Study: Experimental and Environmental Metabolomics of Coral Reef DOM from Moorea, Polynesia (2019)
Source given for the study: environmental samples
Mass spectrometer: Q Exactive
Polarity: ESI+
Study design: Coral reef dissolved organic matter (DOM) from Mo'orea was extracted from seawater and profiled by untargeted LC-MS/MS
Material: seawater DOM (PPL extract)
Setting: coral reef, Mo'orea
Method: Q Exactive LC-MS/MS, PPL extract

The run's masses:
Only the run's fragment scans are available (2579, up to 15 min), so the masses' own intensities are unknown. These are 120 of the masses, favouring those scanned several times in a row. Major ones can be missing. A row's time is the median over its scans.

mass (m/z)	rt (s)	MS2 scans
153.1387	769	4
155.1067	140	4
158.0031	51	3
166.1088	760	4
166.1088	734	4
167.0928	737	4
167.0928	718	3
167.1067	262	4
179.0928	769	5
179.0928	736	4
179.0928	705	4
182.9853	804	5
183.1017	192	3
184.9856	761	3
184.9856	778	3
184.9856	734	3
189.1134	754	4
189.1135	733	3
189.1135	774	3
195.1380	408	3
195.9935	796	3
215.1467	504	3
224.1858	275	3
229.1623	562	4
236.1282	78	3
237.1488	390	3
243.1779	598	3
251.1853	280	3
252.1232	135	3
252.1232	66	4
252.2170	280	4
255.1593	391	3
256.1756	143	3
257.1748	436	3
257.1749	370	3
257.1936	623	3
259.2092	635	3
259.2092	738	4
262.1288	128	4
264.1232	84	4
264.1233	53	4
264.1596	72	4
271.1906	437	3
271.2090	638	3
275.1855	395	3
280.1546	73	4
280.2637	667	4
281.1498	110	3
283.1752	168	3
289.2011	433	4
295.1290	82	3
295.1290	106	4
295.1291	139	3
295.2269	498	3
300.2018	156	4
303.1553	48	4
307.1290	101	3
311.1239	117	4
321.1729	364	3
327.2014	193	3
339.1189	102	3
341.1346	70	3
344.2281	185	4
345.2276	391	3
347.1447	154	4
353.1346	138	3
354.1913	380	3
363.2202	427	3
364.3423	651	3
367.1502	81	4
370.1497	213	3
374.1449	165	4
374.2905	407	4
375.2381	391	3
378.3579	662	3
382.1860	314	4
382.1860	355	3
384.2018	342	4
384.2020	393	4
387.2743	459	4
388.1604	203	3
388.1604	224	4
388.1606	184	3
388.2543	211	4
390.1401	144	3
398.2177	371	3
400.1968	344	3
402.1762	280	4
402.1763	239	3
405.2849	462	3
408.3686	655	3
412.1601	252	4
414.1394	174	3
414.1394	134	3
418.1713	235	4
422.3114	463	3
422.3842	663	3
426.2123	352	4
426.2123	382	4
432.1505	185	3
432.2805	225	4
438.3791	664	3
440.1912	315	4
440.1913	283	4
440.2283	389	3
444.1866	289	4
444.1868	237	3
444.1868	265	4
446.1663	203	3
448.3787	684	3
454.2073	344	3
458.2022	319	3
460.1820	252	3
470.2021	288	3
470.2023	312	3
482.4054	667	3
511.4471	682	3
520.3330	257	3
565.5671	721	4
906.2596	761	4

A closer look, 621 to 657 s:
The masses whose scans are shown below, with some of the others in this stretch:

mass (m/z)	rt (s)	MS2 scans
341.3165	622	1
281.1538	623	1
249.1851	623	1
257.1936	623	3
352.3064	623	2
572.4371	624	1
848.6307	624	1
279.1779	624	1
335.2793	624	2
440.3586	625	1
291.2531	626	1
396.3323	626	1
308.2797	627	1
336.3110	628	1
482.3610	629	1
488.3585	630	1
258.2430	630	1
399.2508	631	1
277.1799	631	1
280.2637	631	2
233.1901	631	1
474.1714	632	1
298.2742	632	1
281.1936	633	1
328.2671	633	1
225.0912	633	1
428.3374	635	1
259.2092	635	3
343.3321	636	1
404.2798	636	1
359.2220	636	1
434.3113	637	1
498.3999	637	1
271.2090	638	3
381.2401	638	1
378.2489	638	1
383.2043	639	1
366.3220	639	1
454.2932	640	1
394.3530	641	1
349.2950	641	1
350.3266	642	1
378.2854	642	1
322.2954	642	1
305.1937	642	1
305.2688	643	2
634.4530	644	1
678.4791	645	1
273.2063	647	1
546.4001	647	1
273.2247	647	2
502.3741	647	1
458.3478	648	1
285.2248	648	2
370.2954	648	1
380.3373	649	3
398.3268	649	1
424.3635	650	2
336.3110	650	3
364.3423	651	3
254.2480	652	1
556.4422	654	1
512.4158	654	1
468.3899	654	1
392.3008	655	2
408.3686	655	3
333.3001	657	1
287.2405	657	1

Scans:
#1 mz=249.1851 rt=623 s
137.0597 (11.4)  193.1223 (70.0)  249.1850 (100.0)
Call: Likely 3',5'-Bis(tert-butyl)-4'-hydroxyacetophenone, CC(=O)c1cc(C(C)(C)C)c(O)c(C(C)(C)C)c1 (C16H24O2, [M+H]+). Estimated probability 0.86.
Peak assignments:
  137.0597: C8H9O2+ loss of C8H16
  193.1223: C12H17O2+ (*c1cc(C(C)=O)cc(C(C)(C)C)c1O)
  249.1850: precursor
Structure candidates for C16H24O2 [M+H]+, most likely first:
  3',5'-Bis(tert-butyl)-4'-hydroxyacetophenone, CC(=O)c1cc(C(C)(C)C)c(O)c(C(C)(C)C)c1, p=0.86
  1-(3,5-dibutyl-4-hydroxyphenyl)ethanone, CCCCc1cc(C(C)=O)cc(CCCC)c1O, p=0.04
  not listed, p=0.10

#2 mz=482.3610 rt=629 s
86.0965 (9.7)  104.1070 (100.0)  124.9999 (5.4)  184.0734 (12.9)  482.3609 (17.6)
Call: Probably LPC O-16:0, C24H52NO6P, as [M+H]+. Estimated probability 0.84.
Peak assignments:
  86.0965: C5H12N+
  104.1070: C5H14NO+
  124.9999: C2H6O4P+
  184.0734: C5H15NO4P+
  482.3609: precursor

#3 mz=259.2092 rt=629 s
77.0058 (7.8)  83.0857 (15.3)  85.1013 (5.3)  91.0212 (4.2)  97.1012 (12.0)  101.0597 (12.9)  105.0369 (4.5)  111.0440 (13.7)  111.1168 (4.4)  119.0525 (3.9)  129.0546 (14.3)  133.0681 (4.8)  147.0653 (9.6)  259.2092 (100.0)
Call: C15H31OS+; most likely C15H30OS as [M+H]+. No structure assigned. A better scan would help confirm this. Estimated probability 0.85.
Peak assignments:
  77.0058: C2H5OS+ loss of C13H26
  83.0857: C6H11+ loss of C9H20OS
  85.1013: C6H13+ loss of C9H18OS
  91.0212: C3H7OS+ loss of C12H24
  97.1012: C7H13+ loss of C8H18OS
  105.0369: C4H9OS+ loss of C11H22
  111.1168: C8H15+ loss of C7H16OS
  119.0525: C5H11OS+ loss of C10H20
  133.0681: C6H13OS+ loss of C9H18
  259.2092: precursor

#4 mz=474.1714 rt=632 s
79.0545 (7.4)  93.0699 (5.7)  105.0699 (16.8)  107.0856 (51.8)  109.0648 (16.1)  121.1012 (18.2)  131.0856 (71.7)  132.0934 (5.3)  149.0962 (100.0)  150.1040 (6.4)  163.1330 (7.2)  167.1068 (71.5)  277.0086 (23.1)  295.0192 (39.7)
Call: Low-mass fragments fit 167.1068 C10H15O2+, 163.1330 C8H19O3+, 149.0962 C10H13O+, 131.0856 C10H11+, 121.1012 C9H13+, 109.0648 C7H9O+, 107.0856 C8H11+, 105.0699 C8H9+, 93.0699 C7H9+, 79.0545 C6H7+. Formula: undetermined. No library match.

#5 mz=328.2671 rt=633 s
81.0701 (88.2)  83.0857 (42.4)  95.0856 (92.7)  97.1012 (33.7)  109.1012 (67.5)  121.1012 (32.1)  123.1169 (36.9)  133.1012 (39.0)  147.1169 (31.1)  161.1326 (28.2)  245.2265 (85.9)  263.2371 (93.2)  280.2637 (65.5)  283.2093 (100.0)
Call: Level 4: C19H37NOS | [M+H]+.
Peak assignments:
  81.0701: C6H9+
  83.0857: C6H11+
  95.0856: C7H11+
  97.1012: C7H13+
  109.1012: C8H13+
  121.1012: C9H13+
  123.1169: C9H15+
  133.1012: C10H13+
  147.1169: C11H15+
  161.1326: C12H17+
  245.2265: C18H29+
  263.2371: C18H31O+
  280.2637: C18H34NO+ loss of CH4S
  283.2093: C17H31OS+ loss of C2H7N

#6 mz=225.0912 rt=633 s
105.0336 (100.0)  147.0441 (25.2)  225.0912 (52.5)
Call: Likely Dibenzoylmethane, O=C(CC(=O)c1ccccc1)c1ccccc1 (C15H12O2, [M+H]+). Estimated probability 0.77.
Peak assignments:
  105.0336: C7H5O+ benzoyl
  147.0441: C9H7O2+ (*C(=O)CC(=O)c1ccccc1)
  225.0912: precursor
Structure candidates for C15H12O2 [M+H]+, most likely first:
  Dibenzoylmethane, O=C(CC(=O)c1ccccc1)c1ccccc1, p=0.77
  not listed, p=0.23

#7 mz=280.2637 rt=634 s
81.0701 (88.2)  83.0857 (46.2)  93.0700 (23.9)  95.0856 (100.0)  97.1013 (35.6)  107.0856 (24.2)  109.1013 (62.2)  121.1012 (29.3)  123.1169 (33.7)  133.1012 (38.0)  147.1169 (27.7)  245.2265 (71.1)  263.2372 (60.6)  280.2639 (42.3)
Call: Ion formula C18H34NO+; adduct and structure open. Estimated probability 0.99.
Peak assignments:
  81.0701: C6H9+ loss of C12H25NO
  83.0857: C6H11+ loss of C12H23NO
  93.0700: C7H9+ loss of C11H25NO
  95.0856: C7H11+ loss of C11H23NO
  97.1013: C7H13+ loss of C11H21NO
  107.0856: C8H11+ loss of C10H23NO
  109.1013: C8H13+ loss of C10H21NO
  121.1012: C9H13+ loss of C9H21NO
  123.1169: C9H15+ loss of C9H19NO
  133.1012: C10H13+
  147.1169: C11H15+
  245.2265: C18H29+ loss of H2O + NH3
  263.2372: C18H31O+ loss of NH3
  280.2639: precursor

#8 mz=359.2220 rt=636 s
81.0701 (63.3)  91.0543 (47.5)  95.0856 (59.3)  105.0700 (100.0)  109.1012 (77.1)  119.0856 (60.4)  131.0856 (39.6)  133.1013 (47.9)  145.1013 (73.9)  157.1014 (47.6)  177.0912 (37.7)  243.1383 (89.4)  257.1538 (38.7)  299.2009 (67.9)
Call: Ion formula C22H31O4+; adduct and structure open. Estimated probability 1.00.
Peak assignments:
  81.0701: C6H9+
  91.0543: C7H7+
  95.0856: C7H11+
  105.0700: C8H9+
  109.1012: C8H13+
  119.0856: C9H11+
  131.0856: C10H11+
  133.1013: C10H13+
  145.1013: C11H13+
  157.1014: C12H13+
  177.0912: C11H13O2+ loss of C11H18O2
  243.1383: C16H19O2+ loss of C6H12O2
  257.1538: C17H21O2+ loss of C5H10O2
  299.2009: C20H27O2+ loss of C2H4O2

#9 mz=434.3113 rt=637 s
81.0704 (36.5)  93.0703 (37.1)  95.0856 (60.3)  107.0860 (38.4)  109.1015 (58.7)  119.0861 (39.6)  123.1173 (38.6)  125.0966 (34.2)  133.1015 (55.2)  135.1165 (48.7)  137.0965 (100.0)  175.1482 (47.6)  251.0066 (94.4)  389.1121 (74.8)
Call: C22H44NO7+; most likely C22H40O7 as [M+NH4]+. No structure assigned. A better scan would help confirm this. Estimated probability 0.83.
Peak assignments:
  81.0704: C6H9+
  93.0703: C7H9+
  95.0856: C7H11+
  107.0860: C8H11+
  109.1015: C8H13+
  119.0861: C9H11+
  123.1173: C9H15+
  125.0966: C8H13O+
  133.1015: C10H13+
  135.1165: C10H15+
  137.0965: C9H13O+
  175.1482: C13H19+

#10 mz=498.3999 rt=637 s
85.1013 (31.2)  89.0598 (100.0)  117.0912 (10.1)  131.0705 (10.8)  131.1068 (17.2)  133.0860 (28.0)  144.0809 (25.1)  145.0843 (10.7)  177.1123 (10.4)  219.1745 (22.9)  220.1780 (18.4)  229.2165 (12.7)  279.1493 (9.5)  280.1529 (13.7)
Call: Ion formula C25H56NO8+; adduct and structure open. Estimated probability 1.00. Class: Organooxygen compounds.
Peak assignments:
  85.1013: C6H13+
  89.0598: C4H9O2+
  117.0912: C6H13O2+
  131.0705: C6H11O3+
  131.1068: C7H15O2+
  133.0860: C6H13O3+
  177.1123: C8H17O4+
  219.1745: C15H23O+
  229.2165: C14H29O2+

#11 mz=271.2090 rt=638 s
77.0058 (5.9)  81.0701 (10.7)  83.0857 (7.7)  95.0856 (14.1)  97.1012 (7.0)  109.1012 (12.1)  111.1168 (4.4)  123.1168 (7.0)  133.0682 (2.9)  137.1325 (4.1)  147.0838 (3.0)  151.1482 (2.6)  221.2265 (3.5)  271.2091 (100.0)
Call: C16H31OS+; most likely C16H30OS as [M+H]+. No structure assigned. Estimated probability 0.88.
Peak assignments:
  77.0058: C2H5OS+ loss of C14H26
  81.0701: C6H9+ loss of C10H22OS
  83.0857: C6H11+ loss of C10H20OS
  95.0856: C7H11+ loss of C9H20OS
  97.1012: C7H13+ loss of C9H18OS
  109.1012: C8H13+ loss of C8H18OS
  111.1168: C8H15+ loss of C8H16OS
  123.1168: C9H15+ loss of C7H16OS
  133.0682: C6H13OS+ loss of C10H18
  137.1325: C10H17+ loss of C6H14OS
  147.0838: C7H15OS+ loss of C9H16
  151.1482: C11H19+ loss of C5H12OS
  221.2265: C16H29+ loss of H2OS
  271.2091: precursor

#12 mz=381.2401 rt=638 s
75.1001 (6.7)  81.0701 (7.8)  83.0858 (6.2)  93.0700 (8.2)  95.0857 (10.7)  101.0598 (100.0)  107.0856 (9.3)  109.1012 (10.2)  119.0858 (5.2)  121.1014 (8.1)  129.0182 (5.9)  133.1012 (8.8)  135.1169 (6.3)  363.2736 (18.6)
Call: Tentatively Tri(butoxyethyl)phosphate, CCCCOCCOP(=O)(OCCOCCCC)OCCOCCCC or a related isomer (C18H39O7P, [M+H-H2O]+). Another ion of the same compound would help confirm this. Estimated probability 0.51.
Peak assignments:
  81.0701: C6H9+
  83.0858: C6H11+
  93.0700: C7H9+
  95.0857: C7H11+
  101.0598: C5H9O2+
  107.0856: C8H11+
  109.1012: C8H13+
  119.0858: C9H11+
  121.1014: C9H13+
  133.1012: C10H13+
  135.1169: C10H15+

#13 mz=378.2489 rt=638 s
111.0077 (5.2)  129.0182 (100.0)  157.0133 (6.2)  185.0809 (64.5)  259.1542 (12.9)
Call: [M+NH4]+, C18H32O7, CCCCOC(=O)CC(O)(CC(=O)OCCCC)C(=O)OCCCC, Tributyl citrate [level 2].
Peak assignments:
  111.0077: C5H3O3+
  129.0182: C5H5O4+
  157.0133: C6H5O5+
  185.0809: C9H13O4+
  259.1542: C13H23O5+ loss of C5H13NO2

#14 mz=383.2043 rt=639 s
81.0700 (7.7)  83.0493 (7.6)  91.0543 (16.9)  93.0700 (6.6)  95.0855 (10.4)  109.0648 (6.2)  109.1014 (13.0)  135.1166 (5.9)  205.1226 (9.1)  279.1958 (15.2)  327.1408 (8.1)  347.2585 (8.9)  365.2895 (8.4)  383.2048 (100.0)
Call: Appears at about the same time as scan 13, and the two masses fit one molecule, C18H32O7, as [M+NH4]+ there and [M+Na]+ here. Tentatively Tributyl citrate, CCCCOC(=O)CC(O)(CC(=O)OCCCC)C(=O)OCCCC or a related isomer (C18H32O7, [M+Na]+). A better scan would help confirm this. Estimated probability 0.52.
Peak assignments:
  81.0700: C6H9+
  83.0493: C5H7O+
  91.0543: C7H7+
  93.0700: C7H9+
  95.0855: C7H11+
  109.0648: C7H9O+
  109.1014: C8H13+
  135.1166: C10H15+
  205.1226: C13H17O2+
  279.1958: C17H27O3+
  327.1408: C14H24NaO7+ loss of C4H8
  383.2048: precursor
Structure candidates for C18H32O7 [M+Na]+, most likely first:
  Tributyl citrate, CCCCOC(=O)CC(O)(CC(=O)OCCCC)C(=O)OCCCC, p=0.10
  not listed, p=0.90

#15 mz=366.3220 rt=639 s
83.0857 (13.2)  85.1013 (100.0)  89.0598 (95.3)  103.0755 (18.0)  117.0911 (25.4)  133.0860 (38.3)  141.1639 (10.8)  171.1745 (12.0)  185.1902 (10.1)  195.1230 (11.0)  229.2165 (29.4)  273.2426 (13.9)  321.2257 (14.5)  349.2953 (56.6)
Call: C19H44NO5+; most likely C19H40O5 as [M+NH4]+. No structure assigned. Estimated probability 0.96. Class: Organooxygen compounds.
Peak assignments:
  83.0857: C6H11+
  85.1013: C6H13+
  103.0755: C5H11O2+
  117.0911: C6H13O2+
  141.1639: C10H21+
  171.1745: C11H23O+
  185.1902: C12H25O+
  195.1230: C8H19O5+ loss of C11H25N
  273.2426: C16H33O3+
  349.2953: C19H41O5+ loss of NH3

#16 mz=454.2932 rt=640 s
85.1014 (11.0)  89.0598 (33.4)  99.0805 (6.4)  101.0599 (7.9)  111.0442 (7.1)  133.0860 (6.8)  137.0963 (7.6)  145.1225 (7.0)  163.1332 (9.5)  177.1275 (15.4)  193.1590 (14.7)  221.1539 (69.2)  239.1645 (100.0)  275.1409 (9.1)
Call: Candidate ion formulas, none certain: C21H45NO7P+, score 0.77. The first would be C21H44NO7P as [M+H]+. Assuming C21H45NO7P+: peaks explained: 239.1645 C14H23O3+, 221.1539 C14H21O2+, 193.1590 C13H21O+, 177.1275 C12H17O+, 163.1332 C8H19O3+, 145.1225 C8H17O2+, 137.0963 C9H13O+, 133.0860 C6H13O3+, 111.0442 C6H7O2+, 101.0599 C5H9O2+, 99.0805 C6H11O+, 89.0598 C4H9O2+, 85.1014 C6H13+. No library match.

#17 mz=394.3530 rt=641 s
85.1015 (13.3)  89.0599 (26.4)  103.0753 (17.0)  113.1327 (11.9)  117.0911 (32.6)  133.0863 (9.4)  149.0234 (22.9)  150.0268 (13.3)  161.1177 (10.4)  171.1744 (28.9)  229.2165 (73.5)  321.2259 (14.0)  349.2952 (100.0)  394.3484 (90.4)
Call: Mass differences fit C2H7N to 349.2952. Low-mass fragments fit 171.1744 C11H23O+, 161.1177 C8H17O3+, 133.0863 C6H13O3+, 117.0911 C6H13O2+, 113.1327 C8H17+, 103.0753 C5H11O2+, 89.0599 C4H9O2+, 85.1015 C6H13+. Formula: undetermined. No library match.

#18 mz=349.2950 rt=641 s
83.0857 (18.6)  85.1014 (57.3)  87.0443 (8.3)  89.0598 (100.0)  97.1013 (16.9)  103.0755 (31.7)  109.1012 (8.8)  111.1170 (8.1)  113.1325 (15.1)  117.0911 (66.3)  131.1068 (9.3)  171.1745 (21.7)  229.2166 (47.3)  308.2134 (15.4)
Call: Appears at about the same time as scan 15, and together they fit one molecule, C19H40O5, as [M+NH4]+ there and [M+H]+ here. That would make the ion C19H41O5+.
Peak assignments:
  83.0857: C6H11+
  85.1014: C6H13+
  87.0443: C4H7O2+
  97.1013: C7H13+
  103.0755: C5H11O2+
  109.1012: C8H13+
  111.1170: C8H15+
  113.1325: C8H17+
  117.0911: C6H13O2+
  131.1068: C7H15O2+
  171.1745: C11H23O+ loss of C8H18O4
  229.2166: C14H29O2+ loss of C5H12O3

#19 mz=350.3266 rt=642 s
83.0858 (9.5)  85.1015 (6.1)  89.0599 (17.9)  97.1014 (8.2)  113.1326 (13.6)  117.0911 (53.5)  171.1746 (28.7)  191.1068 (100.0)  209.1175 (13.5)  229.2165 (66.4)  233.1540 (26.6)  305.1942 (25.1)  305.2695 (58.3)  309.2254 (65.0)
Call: Ion formula probably C19H44NO4+.

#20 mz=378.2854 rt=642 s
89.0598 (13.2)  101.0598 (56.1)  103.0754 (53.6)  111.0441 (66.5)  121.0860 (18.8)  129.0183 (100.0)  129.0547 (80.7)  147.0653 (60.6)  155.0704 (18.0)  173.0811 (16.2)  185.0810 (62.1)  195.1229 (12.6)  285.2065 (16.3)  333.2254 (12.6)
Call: Tentatively 6-O-(2-butoxyethyl) 1-O-(3-butoxypropyl) hexanedioate, CCCCOCCCOC(=O)CCCCC(=O)OCCOCCCC or a related isomer (C19H36O6, [M+NH4]+). Estimated probability 0.50.
Peak assignments:
  89.0598: C4H9O2+
  101.0598: C5H9O2+
  103.0754: C5H11O2+
  111.0441: C6H7O2+
  121.0860: C5H13O3+
  129.0183: C5H5O4+
  129.0547: C6H9O3+
  147.0653: C6H11O4+
  155.0704: C8H11O3+
  173.0811: C8H13O4+
  185.0810: C9H13O4+
  195.1229: C8H19O5+ loss of C11H21NO
  285.2065: C16H29O4+

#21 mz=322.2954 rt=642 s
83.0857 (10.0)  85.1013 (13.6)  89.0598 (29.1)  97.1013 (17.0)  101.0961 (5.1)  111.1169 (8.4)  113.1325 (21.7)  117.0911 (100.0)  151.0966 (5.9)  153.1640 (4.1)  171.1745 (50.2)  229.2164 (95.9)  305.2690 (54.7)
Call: C17H40NO4+; most likely C17H36O4 as [M+NH4]+. No structure assigned. Estimated probability 0.87.
Peak assignments:
  83.0857: C6H11+
  85.1013: C6H13+
  97.1013: C7H13+
  101.0961: C6H13O+
  111.1169: C8H15+
  113.1325: C8H17+
  117.0911: C6H13O2+
  151.0966: C6H15O4+ loss of C11H25N
  153.1640: C11H21+
  171.1745: C11H23O+
  229.2164: C14H29O2+
  305.2690: C17H37O4+ loss of NH3
Structure candidates for C17H36O4 [M+NH4]+, most likely first:
  1-[1-(1-octoxypropan-2-yloxy)propan-2-yloxy]propan-2-ol, CCCCCCCCOCC(C)OCC(C)OCC(C)O, p=0.10
  CCCCC(CC)COCC(C)OCC(C)OCC(C)O, p=0.03
  not listed, p=0.87

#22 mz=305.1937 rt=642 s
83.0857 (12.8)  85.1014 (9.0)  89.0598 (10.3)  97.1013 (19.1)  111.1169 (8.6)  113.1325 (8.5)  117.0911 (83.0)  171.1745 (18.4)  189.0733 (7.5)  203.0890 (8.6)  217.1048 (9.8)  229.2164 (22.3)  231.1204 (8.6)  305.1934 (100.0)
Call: Ion formula probably C19H29OS+. A better scan would help confirm this.

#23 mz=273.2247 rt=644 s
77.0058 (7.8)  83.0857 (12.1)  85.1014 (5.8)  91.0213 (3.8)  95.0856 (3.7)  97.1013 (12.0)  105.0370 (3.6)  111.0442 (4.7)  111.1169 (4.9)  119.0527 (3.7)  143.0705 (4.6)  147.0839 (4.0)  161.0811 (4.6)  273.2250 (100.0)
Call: C16H33OS+; most likely C16H32OS as [M+H]+. No structure assigned. Estimated probability 0.89.
Peak assignments:
  77.0058: C2H5OS+ loss of C14H28
  83.0857: C6H11+ loss of C10H22OS
  85.1014: C6H13+ loss of C10H20OS
  91.0213: C3H7OS+ loss of C13H26
  95.0856: C7H11+
  97.1013: C7H13+ loss of C9H20OS
  105.0370: C4H9OS+ loss of C12H24
  111.1169: C8H15+ loss of C8H18OS
  119.0527: C5H11OS+ loss of C11H22
  147.0839: C7H15OS+ loss of C9H18
  273.2250: precursor

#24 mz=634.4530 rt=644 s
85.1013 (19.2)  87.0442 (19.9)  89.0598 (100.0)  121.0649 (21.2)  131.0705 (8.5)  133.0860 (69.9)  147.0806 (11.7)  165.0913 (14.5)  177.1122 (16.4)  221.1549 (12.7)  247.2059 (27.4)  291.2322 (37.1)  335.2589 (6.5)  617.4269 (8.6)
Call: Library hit: Nonoxynol-9; C33H60O10; [M+NH4]+; CCCCCCCCCc1ccc(OCCOCCOCCOCCOCCOCCOCCOCCOCCO)cc1. Belongs to Benzenoids > Phenol ethers.
Peak assignments:
  85.1013: C6H13+ (*CCCCCC)
  87.0442: C4H7O2+
  89.0598: C4H9O2+ (*CCOCCO)
  121.0649: C8H9O+
  131.0705: C6H11O3+
  133.0860: C6H13O3+ (*CCOCCOCCO)
  147.0806: C10H11O+
  165.0913: C10H13O2+
  177.1122: C8H17O4+ (*CCOCCOCCOCCO)
  247.2059: C17H27O+ (*CCOc1ccc(CCCCCCCCC)cc1)
  291.2322: C19H31O2+ (*CCOCCOc1ccc(CCCCCCCCC)cc1)
  335.2589: C21H35O3+ (*CCOCCOCCOc1ccc(CCCCCCCCC)cc1)
  617.4269: C33H61O10+ loss of NH3

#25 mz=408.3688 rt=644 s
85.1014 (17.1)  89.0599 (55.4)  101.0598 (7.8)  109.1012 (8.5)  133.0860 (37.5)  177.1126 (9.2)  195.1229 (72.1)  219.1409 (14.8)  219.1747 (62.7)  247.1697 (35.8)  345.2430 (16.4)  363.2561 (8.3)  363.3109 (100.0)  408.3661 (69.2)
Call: Mass differences fit C2H7N to 363.3109. Low-mass fragments fit 133.0860 C6H13O3+, 109.1012 C8H13+, 101.0598 C5H9O2+, 89.0599 C4H9O2+, 85.1014 C6H13+. Formula: undetermined. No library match.

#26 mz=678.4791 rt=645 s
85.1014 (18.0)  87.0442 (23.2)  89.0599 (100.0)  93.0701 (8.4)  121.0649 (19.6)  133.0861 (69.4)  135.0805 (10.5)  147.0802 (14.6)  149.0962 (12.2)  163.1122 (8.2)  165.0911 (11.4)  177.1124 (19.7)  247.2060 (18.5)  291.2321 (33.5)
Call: Tentatively CCCCCCCCCc1ccc(OCCOCCOCCOCCOCCOCCOCCOCCOCCOCCO)cc1 or a related isomer (C35H64O11, [M+NH4]+). Estimated probability 0.52.
Peak assignments:
  85.1014: C6H13+
  87.0442: C4H7O2+
  89.0599: C4H9O2+
  93.0701: C7H9+
  121.0649: C8H9O+
  133.0861: C6H13O3+
  135.0805: C9H11O+
  147.0802: C10H11O+
  149.0962: C10H13O+
  163.1122: C11H15O+
  165.0911: C10H13O2+
  177.1124: C8H17O4+
  247.2060: C17H27O+
  291.2321: C19H31O2+
Structure candidates for C35H64O11 [M+NH4]+, most likely first:
  CCCCCCCCCc1ccc(OCCOCCOCCOCCOCCOCCOCCOCCOCCOCCO)cc1, p=0.18
  CCCCCCC(C)(C)c1ccc(OCCOCCOCCOCCOCCOCCOCCOCCOCCOCCO)cc1, p=0.14
  CC(C)CC(C)CC(C)c1ccc(OCCOCCOCCOCCOCCOCCOCCOCCOCCOCCO)cc1, p=0.06
  not listed, p=0.62

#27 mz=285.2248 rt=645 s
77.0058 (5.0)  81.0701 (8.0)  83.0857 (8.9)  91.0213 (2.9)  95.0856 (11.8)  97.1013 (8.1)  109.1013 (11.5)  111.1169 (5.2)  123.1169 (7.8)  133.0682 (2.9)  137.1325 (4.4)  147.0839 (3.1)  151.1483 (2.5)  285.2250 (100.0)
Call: C17H33OS+; most likely C17H32OS as [M+H]+. No structure assigned. Estimated probability 0.91.
Peak assignments:
  77.0058: C2H5OS+
  81.0701: C6H9+
  83.0857: C6H11+
  91.0213: C3H7OS+ loss of C14H26
  95.0856: C7H11+ loss of C10H22OS
  97.1013: C7H13+ loss of C10H20OS
  109.1013: C8H13+ loss of C9H20OS
  111.1169: C8H15+ loss of C9H18OS
  123.1169: C9H15+ loss of C8H18OS
  133.0682: C6H13OS+ loss of C11H20
  137.1325: C10H17+ loss of C7H16OS
  147.0839: C7H15OS+ loss of C10H18
  151.1483: C11H19+ loss of C6H14OS
  285.2250: precursor

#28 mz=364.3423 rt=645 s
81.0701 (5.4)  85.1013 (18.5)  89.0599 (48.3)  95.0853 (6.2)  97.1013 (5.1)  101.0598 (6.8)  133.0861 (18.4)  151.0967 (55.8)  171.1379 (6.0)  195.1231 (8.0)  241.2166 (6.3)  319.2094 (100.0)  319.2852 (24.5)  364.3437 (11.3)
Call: Ion formula probably C20H46NO4+. Estimated probability 0.79.
Peak assignments:
  81.0701: C6H9+
  85.1013: C6H13+
  95.0853: C7H11+
  97.1013: C7H13+
  101.0598: C5H9O2+
  151.0967: C6H15O4+
  171.1379: C10H19O2+
  319.2852: C18H39O4+ loss of C2H7N
  364.3437: precursor

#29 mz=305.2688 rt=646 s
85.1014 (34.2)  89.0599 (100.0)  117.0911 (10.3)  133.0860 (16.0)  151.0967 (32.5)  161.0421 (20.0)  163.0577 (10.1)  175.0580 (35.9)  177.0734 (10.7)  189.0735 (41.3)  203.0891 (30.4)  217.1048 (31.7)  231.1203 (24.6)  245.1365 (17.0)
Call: Elutes with scan 21, and together they fit one molecule, C17H36O4, as [M+NH4]+ there and [M+H]+ here. The ion is then C17H37O4+.

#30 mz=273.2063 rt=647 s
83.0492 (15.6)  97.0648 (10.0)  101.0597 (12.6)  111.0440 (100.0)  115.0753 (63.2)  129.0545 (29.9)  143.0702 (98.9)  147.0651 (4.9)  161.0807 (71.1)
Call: C15H29O4+; most likely C15H28O4 as [M+H]+. No structure assigned. Estimated probability 0.99.
Peak assignments:
  83.0492: C5H7O+ loss of C10H22O3
  97.0648: C6H9O+ loss of C9H20O3
  101.0597: C5H9O2+ loss of C10H20O2
  111.0440: C6H7O2+
  115.0753: C6H11O2+ loss of C9H18O2
  129.0545: C6H9O3+ loss of C9H20O
  143.0702: C7H11O3+ loss of C8H18O
  147.0651: C6H11O4+ loss of C9H18
  161.0807: C7H13O4+ loss of C8H16

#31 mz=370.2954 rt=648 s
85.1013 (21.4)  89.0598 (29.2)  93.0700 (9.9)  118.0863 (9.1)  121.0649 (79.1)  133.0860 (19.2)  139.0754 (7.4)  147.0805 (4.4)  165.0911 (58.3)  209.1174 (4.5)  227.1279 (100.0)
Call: Ion formula C21H40NO4+; adduct and structure open. Estimated probability 1.00. Class: Phenol ethers.
Peak assignments:
  85.1013: C6H13+
  93.0700: C7H9+
  121.0649: C8H9O+
  139.0754: C8H11O2+
  147.0805: C10H11O+
  165.0911: C10H13O2+
  227.1279: C12H19O4+ loss of C9H21N

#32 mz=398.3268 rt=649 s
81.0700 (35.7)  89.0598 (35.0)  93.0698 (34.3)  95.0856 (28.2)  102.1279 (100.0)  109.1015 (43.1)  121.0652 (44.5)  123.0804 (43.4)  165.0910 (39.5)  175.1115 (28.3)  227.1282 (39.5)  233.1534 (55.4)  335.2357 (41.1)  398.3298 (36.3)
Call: Ion formula C23H44NO4+; adduct and structure open. Estimated probability 0.96.
Peak assignments:
  81.0700: C6H9+
  93.0698: C7H9+
  95.0856: C7H11+
  109.1015: C8H13+
  121.0652: C8H9O+
  123.0804: C8H11O+
  165.0910: C10H13O2+
  175.1115: C12H15O+
  227.1282: C12H19O4+ loss of C11H25N
  398.3298: precursor

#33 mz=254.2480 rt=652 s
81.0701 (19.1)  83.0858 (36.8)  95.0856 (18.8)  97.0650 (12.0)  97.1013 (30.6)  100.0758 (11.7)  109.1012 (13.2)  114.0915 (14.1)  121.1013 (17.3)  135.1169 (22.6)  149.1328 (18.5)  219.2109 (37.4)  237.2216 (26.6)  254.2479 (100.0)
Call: C16H32NO+; most likely C16H31NO as [M+H]+. No structure assigned. Estimated probability 0.74. Class: Fatty Acyls.
Peak assignments:
  81.0701: C6H9+ loss of C10H23NO
  83.0858: C6H11+ loss of C10H21NO
  95.0856: C7H11+ loss of C9H21NO
  97.0650: C6H9O+ loss of C10H23N
  97.1013: C7H13+ loss of C9H19NO
  100.0758: C5H10NO+ loss of C11H22
  109.1012: C8H13+ loss of C8H19NO
  114.0915: C6H12NO+ loss of C10H20
  121.1013: C9H13+
  135.1169: C10H15+
  219.2109: C16H27+ loss of H2O + NH3
  237.2216: C16H29O+ loss of NH3
  254.2479: precursor

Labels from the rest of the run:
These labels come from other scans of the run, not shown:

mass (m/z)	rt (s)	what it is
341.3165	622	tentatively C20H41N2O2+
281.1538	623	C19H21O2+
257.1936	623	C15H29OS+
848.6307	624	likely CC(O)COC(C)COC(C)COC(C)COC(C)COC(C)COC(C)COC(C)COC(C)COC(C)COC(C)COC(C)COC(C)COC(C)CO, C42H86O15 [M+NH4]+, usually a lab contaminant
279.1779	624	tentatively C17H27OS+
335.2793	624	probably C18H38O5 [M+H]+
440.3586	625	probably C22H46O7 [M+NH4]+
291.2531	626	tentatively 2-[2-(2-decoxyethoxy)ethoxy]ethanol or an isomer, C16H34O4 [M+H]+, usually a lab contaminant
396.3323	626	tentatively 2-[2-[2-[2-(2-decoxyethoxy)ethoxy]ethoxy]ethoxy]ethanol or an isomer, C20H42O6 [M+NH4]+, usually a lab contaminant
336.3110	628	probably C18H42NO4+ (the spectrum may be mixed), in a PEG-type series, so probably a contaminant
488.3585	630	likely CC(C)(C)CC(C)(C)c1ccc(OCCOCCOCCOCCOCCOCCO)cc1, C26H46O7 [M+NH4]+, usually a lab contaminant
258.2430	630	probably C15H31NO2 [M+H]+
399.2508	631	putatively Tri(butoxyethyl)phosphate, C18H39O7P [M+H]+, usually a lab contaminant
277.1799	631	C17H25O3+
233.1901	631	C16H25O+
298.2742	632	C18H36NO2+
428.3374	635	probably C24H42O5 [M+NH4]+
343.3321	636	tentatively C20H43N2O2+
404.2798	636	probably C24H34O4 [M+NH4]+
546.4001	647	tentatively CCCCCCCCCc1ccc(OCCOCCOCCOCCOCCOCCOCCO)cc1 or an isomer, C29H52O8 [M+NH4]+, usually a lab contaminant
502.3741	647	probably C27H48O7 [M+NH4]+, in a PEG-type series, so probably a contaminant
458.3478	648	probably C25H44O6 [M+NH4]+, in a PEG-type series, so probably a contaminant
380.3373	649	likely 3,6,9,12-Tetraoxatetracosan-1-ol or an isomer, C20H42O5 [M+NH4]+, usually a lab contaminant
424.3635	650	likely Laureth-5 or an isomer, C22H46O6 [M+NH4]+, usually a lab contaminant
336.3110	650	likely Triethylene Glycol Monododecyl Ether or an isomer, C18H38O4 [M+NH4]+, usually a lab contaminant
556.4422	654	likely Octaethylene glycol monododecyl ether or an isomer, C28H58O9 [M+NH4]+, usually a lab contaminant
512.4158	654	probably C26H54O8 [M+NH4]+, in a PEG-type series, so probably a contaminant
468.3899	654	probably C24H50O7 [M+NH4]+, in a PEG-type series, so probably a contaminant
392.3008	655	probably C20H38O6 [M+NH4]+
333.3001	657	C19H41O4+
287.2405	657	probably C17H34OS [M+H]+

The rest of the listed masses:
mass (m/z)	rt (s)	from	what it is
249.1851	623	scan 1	likely 3',5'-Bis(tert-butyl)-4'-hydroxyacetophenone, C16H24O2 [M+H]+, usually a lab contaminant
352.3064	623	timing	probably [M+NH4]+ of the molecule that gives 335.2793 (C18H38O5)
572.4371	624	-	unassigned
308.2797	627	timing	probably [M+NH4]+ of the molecule that gives 291.2531 (tentatively 2-[2-(2-decoxyethoxy)ethoxy]ethanol or an isomer), usually a lab contaminant
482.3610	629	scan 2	likely LPC O-16:0, C24H52NO6P [M+H]+
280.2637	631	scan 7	C18H34NO+
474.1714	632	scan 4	unassigned
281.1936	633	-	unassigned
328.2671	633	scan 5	probably C19H37NOS [M+H]+
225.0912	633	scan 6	likely Dibenzoylmethane, C15H12O2 [M+H]+
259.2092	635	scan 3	probably C15H30OS [M+H]+
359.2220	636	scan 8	C22H31O4+
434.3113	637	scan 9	probably C22H40O7 [M+NH4]+
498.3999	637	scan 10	C25H56NO8+
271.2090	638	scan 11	probably C16H30OS [M+H]+
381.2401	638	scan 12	tentatively Tri(butoxyethyl)phosphate or an isomer, C18H39O7P [M+H-H2O]+, usually a lab contaminant
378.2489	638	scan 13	putatively Tributyl citrate, C18H32O7 [M+NH4]+, usually a lab contaminant
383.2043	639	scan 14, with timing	probably [M+Na]+ of the molecule that gives 378.2489 (putatively Tributyl citrate), usually a lab contaminant
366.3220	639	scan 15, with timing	probably [M+NH4]+ of the molecule that gives 349.2950 (C19H40O5)
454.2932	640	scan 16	unassigned
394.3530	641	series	probably an ethoxylated polymer, one of a series 44.026 Da apart in neutral mass
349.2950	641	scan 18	probably C19H40O5 [M+H]+
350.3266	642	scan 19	tentatively C19H44NO4+, in a PEG-type series, so probably a contaminant
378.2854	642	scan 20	tentatively 6-O-(2-butoxyethyl) 1-O-(3-butoxypropyl) hexanedioate or an isomer, C19H36O6 [M+NH4]+
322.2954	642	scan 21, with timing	probably [M+NH4]+ of the molecule that gives 305.2688 (C17H36O4)
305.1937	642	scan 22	tentatively C19H29OS+
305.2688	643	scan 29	probably C17H36O4 [M+H]+
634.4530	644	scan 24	putatively Nonoxynol-9, C33H60O10 [M+NH4]+, usually a lab contaminant
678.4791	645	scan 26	tentatively CCCCCCCCCc1ccc(OCCOCCOCCOCCOCCOCCOCCOCCOCCOCCO)cc1 or an isomer, C35H64O11 [M+NH4]+, usually a lab contaminant
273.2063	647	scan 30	probably C15H28O4 [M+H]+
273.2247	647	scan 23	probably C16H32OS [M+H]+
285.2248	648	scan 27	probably C17H32OS [M+H]+
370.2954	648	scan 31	C21H40NO4+, in a PEG-type series, so probably a contaminant
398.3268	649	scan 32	C23H44NO4+
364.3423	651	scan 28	tentatively C20H46NO4+, in a PEG-type series, so probably a contaminant
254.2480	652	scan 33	probably C16H31NO [M+H]+
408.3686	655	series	probably an ethoxylated polymer, one of a series 44.026 Da apart in neutral mass

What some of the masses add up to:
- At 624 s, 2 masses probably come from one molecule, C18H38O5: 335.2793 [M+H]+ and 352.3064 [M+NH4]+.
- At 626 s, 2 masses probably come from one molecule, tentatively 2-[2-(2-decoxyethoxy)ethoxy]ethanol or an isomer (C16H34O4), usually a lab contaminant: 291.2531 [M+H]+ and 308.2797 [M+NH4]+.
- At 638 s, 2 masses probably come from one molecule, putatively Tributyl citrate (C18H32O7), usually a lab contaminant: 378.2489 [M+NH4]+ and 383.2043 [M+Na]+.
- At 641 s, 2 masses probably come from one molecule, C19H40O5: 349.2950 [M+H]+ and 366.3220 [M+NH4]+.
- At 643 s, 2 masses probably come from one molecule, C17H36O4: 305.2688 [M+H]+ and 322.2954 [M+NH4]+.